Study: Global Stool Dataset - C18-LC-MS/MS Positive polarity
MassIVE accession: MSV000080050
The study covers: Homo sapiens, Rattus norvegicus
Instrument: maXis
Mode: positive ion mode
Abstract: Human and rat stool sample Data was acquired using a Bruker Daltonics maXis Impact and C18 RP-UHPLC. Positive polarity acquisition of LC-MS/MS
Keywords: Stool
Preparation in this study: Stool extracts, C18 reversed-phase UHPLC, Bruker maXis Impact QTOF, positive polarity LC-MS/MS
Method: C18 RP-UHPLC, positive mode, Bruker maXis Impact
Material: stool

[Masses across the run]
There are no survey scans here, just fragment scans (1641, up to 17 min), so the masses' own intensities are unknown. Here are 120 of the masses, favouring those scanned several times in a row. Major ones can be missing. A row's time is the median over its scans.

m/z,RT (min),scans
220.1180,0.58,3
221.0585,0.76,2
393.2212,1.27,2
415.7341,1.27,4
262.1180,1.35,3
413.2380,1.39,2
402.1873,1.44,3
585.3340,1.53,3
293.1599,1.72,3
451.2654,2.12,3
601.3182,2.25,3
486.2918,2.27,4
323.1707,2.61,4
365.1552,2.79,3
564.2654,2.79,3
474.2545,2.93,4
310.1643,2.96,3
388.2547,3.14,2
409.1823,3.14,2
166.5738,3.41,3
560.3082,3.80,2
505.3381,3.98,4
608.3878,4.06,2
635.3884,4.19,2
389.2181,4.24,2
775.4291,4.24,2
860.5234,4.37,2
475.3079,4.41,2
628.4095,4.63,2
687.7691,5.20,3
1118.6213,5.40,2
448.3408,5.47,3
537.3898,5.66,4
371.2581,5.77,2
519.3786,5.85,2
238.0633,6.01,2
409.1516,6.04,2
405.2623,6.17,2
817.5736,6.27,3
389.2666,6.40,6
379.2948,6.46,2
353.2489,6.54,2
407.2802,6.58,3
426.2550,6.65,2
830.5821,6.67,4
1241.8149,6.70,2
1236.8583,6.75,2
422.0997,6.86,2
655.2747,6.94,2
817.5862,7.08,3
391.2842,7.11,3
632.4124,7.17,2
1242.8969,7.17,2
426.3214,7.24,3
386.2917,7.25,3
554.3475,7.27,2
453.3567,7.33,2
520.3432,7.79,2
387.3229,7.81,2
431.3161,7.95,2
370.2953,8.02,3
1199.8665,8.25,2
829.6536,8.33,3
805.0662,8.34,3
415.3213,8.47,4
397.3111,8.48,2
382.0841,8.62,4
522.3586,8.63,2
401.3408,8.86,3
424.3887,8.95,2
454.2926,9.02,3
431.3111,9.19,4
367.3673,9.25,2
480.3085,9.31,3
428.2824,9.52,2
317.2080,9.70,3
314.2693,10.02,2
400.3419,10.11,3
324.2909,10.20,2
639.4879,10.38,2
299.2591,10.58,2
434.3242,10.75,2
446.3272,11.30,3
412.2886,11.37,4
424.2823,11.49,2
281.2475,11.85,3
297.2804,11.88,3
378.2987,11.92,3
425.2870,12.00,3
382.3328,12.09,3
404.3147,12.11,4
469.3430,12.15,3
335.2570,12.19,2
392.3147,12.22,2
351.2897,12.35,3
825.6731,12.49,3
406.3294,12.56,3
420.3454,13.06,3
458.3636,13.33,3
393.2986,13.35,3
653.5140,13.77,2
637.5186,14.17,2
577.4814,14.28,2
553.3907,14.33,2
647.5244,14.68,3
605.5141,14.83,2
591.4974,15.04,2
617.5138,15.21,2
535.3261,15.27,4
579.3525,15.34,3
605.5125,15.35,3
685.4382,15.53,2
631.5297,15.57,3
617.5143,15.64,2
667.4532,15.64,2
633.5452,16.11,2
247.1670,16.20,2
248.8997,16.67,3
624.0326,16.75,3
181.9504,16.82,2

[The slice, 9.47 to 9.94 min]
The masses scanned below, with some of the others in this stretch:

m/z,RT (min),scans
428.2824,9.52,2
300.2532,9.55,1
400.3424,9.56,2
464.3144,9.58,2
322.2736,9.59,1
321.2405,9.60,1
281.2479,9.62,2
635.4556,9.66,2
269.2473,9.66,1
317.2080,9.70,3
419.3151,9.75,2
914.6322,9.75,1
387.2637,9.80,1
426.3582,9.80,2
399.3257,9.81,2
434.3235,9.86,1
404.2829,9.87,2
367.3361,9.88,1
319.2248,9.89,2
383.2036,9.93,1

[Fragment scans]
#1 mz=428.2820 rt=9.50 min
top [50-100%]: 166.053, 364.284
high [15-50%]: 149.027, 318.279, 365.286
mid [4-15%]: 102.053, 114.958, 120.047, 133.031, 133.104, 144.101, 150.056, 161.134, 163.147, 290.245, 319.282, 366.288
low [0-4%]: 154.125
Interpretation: Ion C23H42NO4S+, likely [M+H]+ of C23H41NO4S; structure open. Likely class: Carboxylic acids and derivatives.
Fragment ions:
- 120.047 C4H10NOS+
- 133.031 C5H9O2S+
- 133.104 C7H17S+
- 144.101 C7H14NO2+
- 149.027 C5H9O3S+
- 150.056 C8H8NO2+
- 161.134 C9H21S+
- 163.147 C12H19+
- 166.053 C5H12NO3S+
- 364.284 C22H38NO3+ loss of CH4OS

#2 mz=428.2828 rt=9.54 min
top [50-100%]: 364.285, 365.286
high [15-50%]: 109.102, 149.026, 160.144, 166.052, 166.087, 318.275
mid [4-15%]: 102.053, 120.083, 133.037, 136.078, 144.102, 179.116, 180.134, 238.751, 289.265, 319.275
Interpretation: Ion C23H42NO4S+, likely [M+H]+ of C23H41NO4S; structure open. This scan alone may not settle the call.
Fragment ions:
- 109.102 C8H13+
- 120.083 C5H14NS+
- 136.078 C5H14NOS+
- 144.102 C7H14NO2+
- 149.026 C5H9O3S+
- 166.052 C5H12NO3S+
- 166.087 C9H12NO2+

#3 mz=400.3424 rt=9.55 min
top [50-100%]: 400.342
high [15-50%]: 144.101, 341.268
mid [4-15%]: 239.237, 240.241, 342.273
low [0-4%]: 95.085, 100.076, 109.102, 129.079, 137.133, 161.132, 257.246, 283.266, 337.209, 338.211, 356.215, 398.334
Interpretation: The ion is C23H46NO4+. Likely class: Fatty Acyls.
Fragment ions:
- 95.085 C7H11+
- 100.076 C5H10NO+
- 109.102 C8H13+
- 137.133 C10H17+
- 144.101 C7H14NO2+
- 161.132 C12H17+
- 239.237 C16H31O+
- 257.246 C16H33O2+
- 341.268 C20H37O4+ loss of C3H9N
- 400.342 C23H46NO4+ precursor

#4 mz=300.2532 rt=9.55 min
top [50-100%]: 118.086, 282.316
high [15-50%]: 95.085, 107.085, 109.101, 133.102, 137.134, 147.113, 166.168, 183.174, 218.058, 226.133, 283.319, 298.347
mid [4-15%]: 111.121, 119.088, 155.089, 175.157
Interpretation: The ion is C17H34NO3+. Some main peaks are unassigned, so the spectrum may be mixed.

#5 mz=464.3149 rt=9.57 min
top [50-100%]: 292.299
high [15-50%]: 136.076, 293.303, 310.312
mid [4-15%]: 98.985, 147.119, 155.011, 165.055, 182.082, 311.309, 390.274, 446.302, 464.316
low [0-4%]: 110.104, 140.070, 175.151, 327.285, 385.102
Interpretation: Ion C23H47NO6P+, likely [M+H]+ of C23H46NO6P; structure open.
Fragment ions:
- 98.985 H4O4P+
- 136.076 C8H10NO+
- 165.055 C9H9O3+
- 182.082 C9H12NO3+
- 292.299 C20H38N+
- 310.312 C20H40NO+
- 390.274 C20H41NO4P+ loss of C3H6O2
- 446.302 C23H45NO5P+ loss of H2O
- 464.316 C23H47NO6P+ precursor
Structure candidates for C23H46NO6P [M+H]+, most likely first:
- 0.14 CCCCCC=CCC=CCCCCCCCCNCCOP(=O)(O)OCC(O)CO (in silico)
- 0.86 something else

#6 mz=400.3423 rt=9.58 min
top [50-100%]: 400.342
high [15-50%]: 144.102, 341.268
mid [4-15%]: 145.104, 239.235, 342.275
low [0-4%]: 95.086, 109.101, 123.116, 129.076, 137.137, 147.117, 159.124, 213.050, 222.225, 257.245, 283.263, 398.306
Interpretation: The ion is C23H46NO4+. Likely class: Fatty Acyls.
Fragment ions:
- 95.086 C7H11+
- 109.101 C8H13+
- 123.116 C9H15+
- 144.102 C7H14NO2+
- 147.117 C11H15+
- 239.235 C16H31O+
- 257.245 C16H33O2+
- 283.263 C18H35O2+
- 341.268 C20H37O4+ loss of C3H9N
- 400.342 C23H46NO4+ precursor

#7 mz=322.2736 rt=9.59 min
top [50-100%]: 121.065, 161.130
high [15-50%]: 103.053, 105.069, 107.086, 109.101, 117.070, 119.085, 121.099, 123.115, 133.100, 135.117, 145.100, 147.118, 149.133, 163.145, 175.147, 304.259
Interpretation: The ion is C20H36NO2+.
Fragment ions:
- 103.053 C8H7+
- 105.069 C8H9+
- 107.086 C8H11+
- 109.101 C8H13+
- 117.070 C9H9+
- 119.085 C9H11+
- 121.065 C8H9O+
- 133.100 C10H13+
- 135.117 C10H15+
- 145.100 C11H13+
- 149.133 C11H17+
- 175.147 C13H19+

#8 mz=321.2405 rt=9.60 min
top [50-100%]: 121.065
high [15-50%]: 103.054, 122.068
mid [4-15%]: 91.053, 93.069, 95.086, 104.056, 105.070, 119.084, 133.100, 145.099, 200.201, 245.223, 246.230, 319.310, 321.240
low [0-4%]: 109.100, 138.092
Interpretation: Ion formula probably C20H33O3+. This scan alone may not settle the call.
Fragment ions:
- 91.053 C7H7+
- 93.069 C7H9+
- 95.086 C7H11+
- 103.054 C8H7+
- 105.070 C8H9+
- 121.065 C8H9O+
- 133.100 C10H13+
- 321.240 C20H33O3+ precursor

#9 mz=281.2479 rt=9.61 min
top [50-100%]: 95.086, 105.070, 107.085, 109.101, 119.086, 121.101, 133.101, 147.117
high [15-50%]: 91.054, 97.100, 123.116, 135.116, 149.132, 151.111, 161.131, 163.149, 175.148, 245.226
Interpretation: The ion is C18H33O2+.
Fragment ions:
- 91.054 C7H7+
- 95.086 C7H11+
- 97.100 C7H13+
- 105.070 C8H9+
- 107.085 C8H11+
- 109.101 C8H13+
- 119.086 C9H11+
- 121.101 C9H13+
- 123.116 C9H15+
- 133.101 C10H13+
- 135.116 C10H15+
- 147.117 C11H15+
- 149.132 C11H17+
- 151.111 C10H15O+
- 163.149 C12H19+
- 245.226 C18H29+ loss of 2 H2O

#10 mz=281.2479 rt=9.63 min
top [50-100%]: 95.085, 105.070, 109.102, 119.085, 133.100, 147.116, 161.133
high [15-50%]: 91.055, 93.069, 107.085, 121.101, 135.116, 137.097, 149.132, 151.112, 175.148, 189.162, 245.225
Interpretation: Tentative: FA 18:2 (C18H32O2, [M+H]+). Double-bond position and branching are not determined.
Fragment ions:
- 91.055 C7H7+
- 93.069 C7H9+
- 95.085 C7H11+
- 105.070 C8H9+
- 107.085 C8H11+
- 109.102 C8H13+
- 119.085 C9H11+
- 121.101 C9H13+
- 133.100 C10H13+
- 135.116 C10H15+
- 137.097 C9H13O+
- 147.116 C11H15+
- 149.132 C11H17+
- 151.112 C10H15O+
- 245.225 C18H29+ loss of 2 H2O

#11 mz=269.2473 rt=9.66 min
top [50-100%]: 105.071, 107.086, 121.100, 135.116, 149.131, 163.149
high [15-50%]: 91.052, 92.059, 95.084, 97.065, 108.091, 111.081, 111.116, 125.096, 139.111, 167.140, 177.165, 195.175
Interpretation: The ion is C17H33O2+.
Fragment ions:
- 95.084 C7H11+
- 97.065 C6H9O+
- 105.071 C8H9+
- 107.086 C8H11+
- 111.081 C7H11O+
- 111.116 C8H15+
- 121.100 C9H13+
- 125.096 C8H13O+
- 135.116 C10H15+
- 139.111 C9H15O+
- 195.175 C13H23O+ loss of C4H10O

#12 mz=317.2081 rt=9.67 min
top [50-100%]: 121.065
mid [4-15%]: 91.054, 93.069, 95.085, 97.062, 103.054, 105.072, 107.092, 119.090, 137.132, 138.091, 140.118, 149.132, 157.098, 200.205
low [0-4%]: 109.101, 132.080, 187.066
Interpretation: The ion is C18H30NaO3+. Another ion of the same compound would help confirm this.
Fragment ions:
- 91.054 C7H7+
- 95.085 C7H11+
- 97.062 C4H10NaO+
- 103.054 C8H7+
- 121.065 C8H9O+
- 137.132 C10H17+
- 149.132 C11H17+

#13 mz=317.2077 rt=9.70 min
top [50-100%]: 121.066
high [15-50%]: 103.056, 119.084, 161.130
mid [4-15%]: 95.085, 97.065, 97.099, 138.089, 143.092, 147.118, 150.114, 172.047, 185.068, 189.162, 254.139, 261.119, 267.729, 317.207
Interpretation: Fragments with one fitting formula: 121.066 C8H9O+.

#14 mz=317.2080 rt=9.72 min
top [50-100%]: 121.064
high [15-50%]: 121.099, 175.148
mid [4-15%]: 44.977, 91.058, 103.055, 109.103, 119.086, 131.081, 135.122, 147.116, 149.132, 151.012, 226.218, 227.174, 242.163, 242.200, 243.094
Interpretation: Fragments with one fitting formula: 119.086 C9H11+. Candidate ion formulas, none certain: C15H29N2O5+, score 0.12.

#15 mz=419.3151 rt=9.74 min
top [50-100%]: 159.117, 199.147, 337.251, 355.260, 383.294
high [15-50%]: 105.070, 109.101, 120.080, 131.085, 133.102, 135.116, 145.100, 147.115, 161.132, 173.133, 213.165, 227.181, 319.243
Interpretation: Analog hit: Muricholic acid | CC(CCC(=O)O)C1CCC2C3C(O)C(O)C4CC(O)CCC4(C)C3CCC12C | [M+H-H2O]+ | delta +28.0313 | +C2H4. That gives C26H43O4+. The scaffold is a hypothesis.
Fragment ions:
- 105.070 C8H9+
- 109.101 C8H13+
- 131.085 C10H11+
- 133.102 C10H13+
- 135.116 C10H15+
- 145.100 C11H13+
- 147.115 C11H15+
- 159.117 C12H15+
- 161.132 C12H17+
- 173.133 C13H17+
- 199.147 C15H19+
- 213.165 C16H21+
- 227.181 C17H23+
- 319.243 C24H31+
- 337.251 C24H33O+
- 355.260 C24H35O2+
- 383.294 C26H39O2+ loss of 2 H2O

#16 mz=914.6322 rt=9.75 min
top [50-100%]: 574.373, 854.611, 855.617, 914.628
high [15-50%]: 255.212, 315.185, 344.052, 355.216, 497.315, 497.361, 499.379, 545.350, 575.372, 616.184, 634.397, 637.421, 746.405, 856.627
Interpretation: Neutral losses: C2H4O2 to 854.611.

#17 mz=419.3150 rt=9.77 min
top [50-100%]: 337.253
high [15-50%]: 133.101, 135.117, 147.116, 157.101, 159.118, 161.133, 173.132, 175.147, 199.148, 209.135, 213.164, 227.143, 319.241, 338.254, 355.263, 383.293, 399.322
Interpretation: The ion is C26H43O4+.
Fragment ions:
- 133.101 C10H13+
- 135.117 C10H15+
- 147.116 C11H15+
- 157.101 C12H13+
- 159.118 C12H15+
- 161.133 C12H17+
- 173.132 C13H17+
- 175.147 C13H19+
- 199.148 C15H19+
- 213.164 C16H21+
- 227.143 C16H19O+
- 319.241 C24H31+
- 337.253 C24H33O+
- 355.263 C24H35O2+
- 383.293 C26H39O2+ loss of 2 H2O
Structure candidates, most likely first:
- 0.10 CCOC(=O)CCC(C)C1CCC2C3C(O)C(O)C4CC(O)CCC4(C)C3CCC12C as [M+H-H2O]+
- 0.08 CCOC(=O)CCC(C)C1CCC2C3CC(=O)C4CC(O)CCC4(C)C3CCC12C as [M+H]+ (in silico)
- 0.82 something else

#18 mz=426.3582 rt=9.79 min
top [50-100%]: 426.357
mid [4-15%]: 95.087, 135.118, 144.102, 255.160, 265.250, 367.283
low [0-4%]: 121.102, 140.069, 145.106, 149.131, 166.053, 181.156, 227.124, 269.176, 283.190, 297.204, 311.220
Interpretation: The ion is C25H48NO4+.
Fragment ions:
- 95.087 C7H11+
- 121.102 C9H13+
- 135.118 C10H15+
- 140.069 C7H10NO2+
- 144.102 C7H14NO2+
- 149.131 C11H17+
- 255.160 C14H23O4+
- 265.250 C18H33O+
- 269.176 C15H25O4+
- 283.190 C16H27O4+
- 297.204 C17H29O4+
- 311.220 C18H31O4+
- 367.283 C22H39O4+ loss of C3H9N
- 426.357 C25H48NO4+ precursor

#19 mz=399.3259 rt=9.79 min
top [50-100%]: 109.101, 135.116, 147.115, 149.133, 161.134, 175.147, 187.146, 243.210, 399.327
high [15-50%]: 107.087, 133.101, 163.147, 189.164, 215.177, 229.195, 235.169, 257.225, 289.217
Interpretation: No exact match. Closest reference: 5beta-Cholestane-3alpha,7alpha,26-triol, CC(CO)CCCC(C)C1CCC2C3C(O)CC4CC(O)CCC4(C)C3CCC12C ([M+H-2H2O]+ 385.3465), shifted by +13.9793 (+O -H2). Ion formula C27H43O2+. Probably CH2 oxidized to a carbonyl; the site is not known. The formula is firmer than the structure.
Fragment ions:
- 107.087 C8H11+
- 109.101 C8H13+
- 133.101 C10H13+
- 135.116 C10H15+
- 147.115 C11H15+
- 149.133 C11H17+
- 161.134 C12H17+
- 163.147 C12H19+
- 175.147 C13H19+
- 187.146 C14H19+
- 189.164 C14H21+
- 215.177 C16H23+
- 229.195 C17H25+
- 235.169 C15H23O2+
- 243.210 C18H27+
- 257.225 C19H29+
- 289.217 C19H29O2+
- 399.327 C27H43O2+ precursor

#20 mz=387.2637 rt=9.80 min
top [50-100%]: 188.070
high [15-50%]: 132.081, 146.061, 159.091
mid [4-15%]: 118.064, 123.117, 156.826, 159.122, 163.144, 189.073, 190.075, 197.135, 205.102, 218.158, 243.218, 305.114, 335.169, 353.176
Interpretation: [M+H]+ of C23H34N2O3; probably N-Lauroyl Tryptophan, CCCCCCCCCCCC(=O)NC(Cc1c[nH]c2ccccc12)C(=O)O or a near isomer.
Fragment ions:
- 118.064 C8H8N+
- 123.117 C9H15+
- 132.081 C9H10N+
- 146.061 C9H8NO+
- 159.091 C10H11N2+
- 163.144 C7H19N2O2+
- 188.070 C11H10NO2+
- 205.102 C16H13+
Structure candidates for C23H34N2O3 [M+H]+, most likely first:
- 0.45 N-Lauroyl Tryptophan, CCCCCCCCCCCC(=O)NC(Cc1c[nH]c2ccccc12)C(=O)O
- 0.55 something else

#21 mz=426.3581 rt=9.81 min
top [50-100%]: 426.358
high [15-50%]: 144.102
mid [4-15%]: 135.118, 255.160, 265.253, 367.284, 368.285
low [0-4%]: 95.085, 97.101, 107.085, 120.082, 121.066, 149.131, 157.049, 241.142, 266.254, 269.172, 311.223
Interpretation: The ion is C25H48NO4+. Likely class: Fatty Acyls.
Fragment ions:
- 95.085 C7H11+
- 97.101 C7H13+
- 107.085 C8H11+
- 120.082 C8H10N+
- 121.066 C8H9O+
- 135.118 C10H15+
- 144.102 C7H14NO2+
- 149.131 C11H17+
- 157.049 C7H9O4+
- 241.142 C13H21O4+
- 255.160 C14H23O4+
- 265.253 C18H33O+
- 311.223 C18H31O4+
- 367.284 C22H39O4+ loss of C3H9N
- 426.358 C25H48NO4+ precursor

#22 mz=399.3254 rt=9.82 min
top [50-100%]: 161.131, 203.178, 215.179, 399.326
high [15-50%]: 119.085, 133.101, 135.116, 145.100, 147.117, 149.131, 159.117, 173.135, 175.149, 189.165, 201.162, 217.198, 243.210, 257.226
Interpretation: The ion is C27H43O2+.
Fragment ions:
- 119.085 C9H11+
- 133.101 C10H13+
- 135.116 C10H15+
- 145.100 C11H13+
- 147.117 C11H15+
- 149.131 C11H17+
- 159.117 C12H15+
- 161.131 C12H17+
- 175.149 C13H19+
- 189.165 C14H21+
- 201.162 C15H21+
- 203.178 C15H23+
- 215.179 C16H23+
- 243.210 C18H27+
- 257.226 C19H29+
- 399.326 C27H43O2+ precursor

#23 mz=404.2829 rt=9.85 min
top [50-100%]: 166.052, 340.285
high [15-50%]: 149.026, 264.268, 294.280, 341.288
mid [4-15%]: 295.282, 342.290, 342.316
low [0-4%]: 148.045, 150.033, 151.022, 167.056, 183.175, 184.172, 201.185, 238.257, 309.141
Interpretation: Ion C21H42NO4S+, likely [M+H]+ of C21H41NO4S; structure open.
Fragment ions:
- 149.026 C5H9O3S+
- 166.052 C5H12NO3S+
- 264.268 C18H34N+
- 294.280 C19H36NO+
- 340.285 C20H38NO3+ loss of CH4OS
Structure candidates for C21H41NO4S [M+H]+, most likely first:
- 0.14 2-(hexadecanoylamino)-4-methylsulfinylbutanoic acid, CCCCCCCCCCCCCCCC(=O)NC(CCS(C)=O)C(=O)O (in silico)
- 0.86 something else

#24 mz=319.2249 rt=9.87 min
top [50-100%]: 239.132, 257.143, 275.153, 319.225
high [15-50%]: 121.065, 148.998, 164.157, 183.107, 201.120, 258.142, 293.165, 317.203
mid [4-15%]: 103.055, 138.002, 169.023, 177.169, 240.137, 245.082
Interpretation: The ion is C18H32NaO3+. Another ion of the same compound would help confirm this. Some main peaks are unassigned, so the spectrum may be mixed.

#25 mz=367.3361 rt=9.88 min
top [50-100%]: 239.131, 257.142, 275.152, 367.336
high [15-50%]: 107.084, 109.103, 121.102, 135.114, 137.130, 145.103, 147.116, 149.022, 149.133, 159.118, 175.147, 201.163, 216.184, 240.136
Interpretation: Ion formula probably C27H43+. Some main peaks are unassigned, so the spectrum may be mixed.

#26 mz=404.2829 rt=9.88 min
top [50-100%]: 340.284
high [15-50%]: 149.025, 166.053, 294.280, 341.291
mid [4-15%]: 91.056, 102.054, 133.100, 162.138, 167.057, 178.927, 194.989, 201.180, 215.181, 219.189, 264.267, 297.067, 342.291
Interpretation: Ion C21H42NO4S+, likely [M+H]+ of C21H41NO4S; structure open.
Fragment ions:
- 102.054 C4H8NO2+
- 133.100 C10H13+
- 149.025 C5H9O3S+
- 166.053 C5H12NO3S+
- 264.267 C18H34N+
- 294.280 C19H36NO+
- 340.284 C20H38NO3+ loss of CH4OS
Structure candidates for C21H41NO4S [M+H]+, most likely first:
- 0.14 2-(hexadecanoylamino)-4-methylsulfinylbutanoic acid, CCCCCCCCCCCCCCCC(=O)NC(CCS(C)=O)C(=O)O (in silico)
- 0.86 something else

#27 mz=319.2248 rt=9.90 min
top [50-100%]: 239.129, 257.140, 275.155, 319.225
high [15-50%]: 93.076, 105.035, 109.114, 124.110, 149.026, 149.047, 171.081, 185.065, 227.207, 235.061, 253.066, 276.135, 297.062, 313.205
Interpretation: Ion formula probably C18H32NaO3+. Another ion of the same compound would help confirm this. Some main peaks are unassigned, so the spectrum may be mixed.

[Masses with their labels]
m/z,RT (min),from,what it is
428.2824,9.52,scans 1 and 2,probably C23H41NO4S [M+H]+
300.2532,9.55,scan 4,probably C17H34NO3+ (the spectrum may be mixed)
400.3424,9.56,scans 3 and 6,C23H46NO4+
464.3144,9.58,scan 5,probably C23H46NO6P [M+H]+
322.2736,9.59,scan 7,C20H36NO2+
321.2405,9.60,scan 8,tentatively C20H33O3+
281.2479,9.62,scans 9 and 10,"tentatively FA 18:2 or an isomer, C18H32O2 [M+H]+"
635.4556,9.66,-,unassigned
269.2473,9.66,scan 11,C17H33O2+
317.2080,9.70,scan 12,probably C18H30NaO3+
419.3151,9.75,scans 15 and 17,C26H43O4+
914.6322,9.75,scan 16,unassigned
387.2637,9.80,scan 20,"likely N-Lauroyl Tryptophan or an isomer, C23H34N2O3 [M+H]+"
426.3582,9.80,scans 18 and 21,C25H48NO4+
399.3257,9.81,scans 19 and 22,C27H43O2+
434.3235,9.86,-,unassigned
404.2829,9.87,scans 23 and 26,probably C21H41NO4S [M+H]+
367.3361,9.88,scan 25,tentatively C27H43+ (the spectrum may be mixed)
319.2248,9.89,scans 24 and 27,probably C18H32NaO3+ (the spectrum may be mixed)
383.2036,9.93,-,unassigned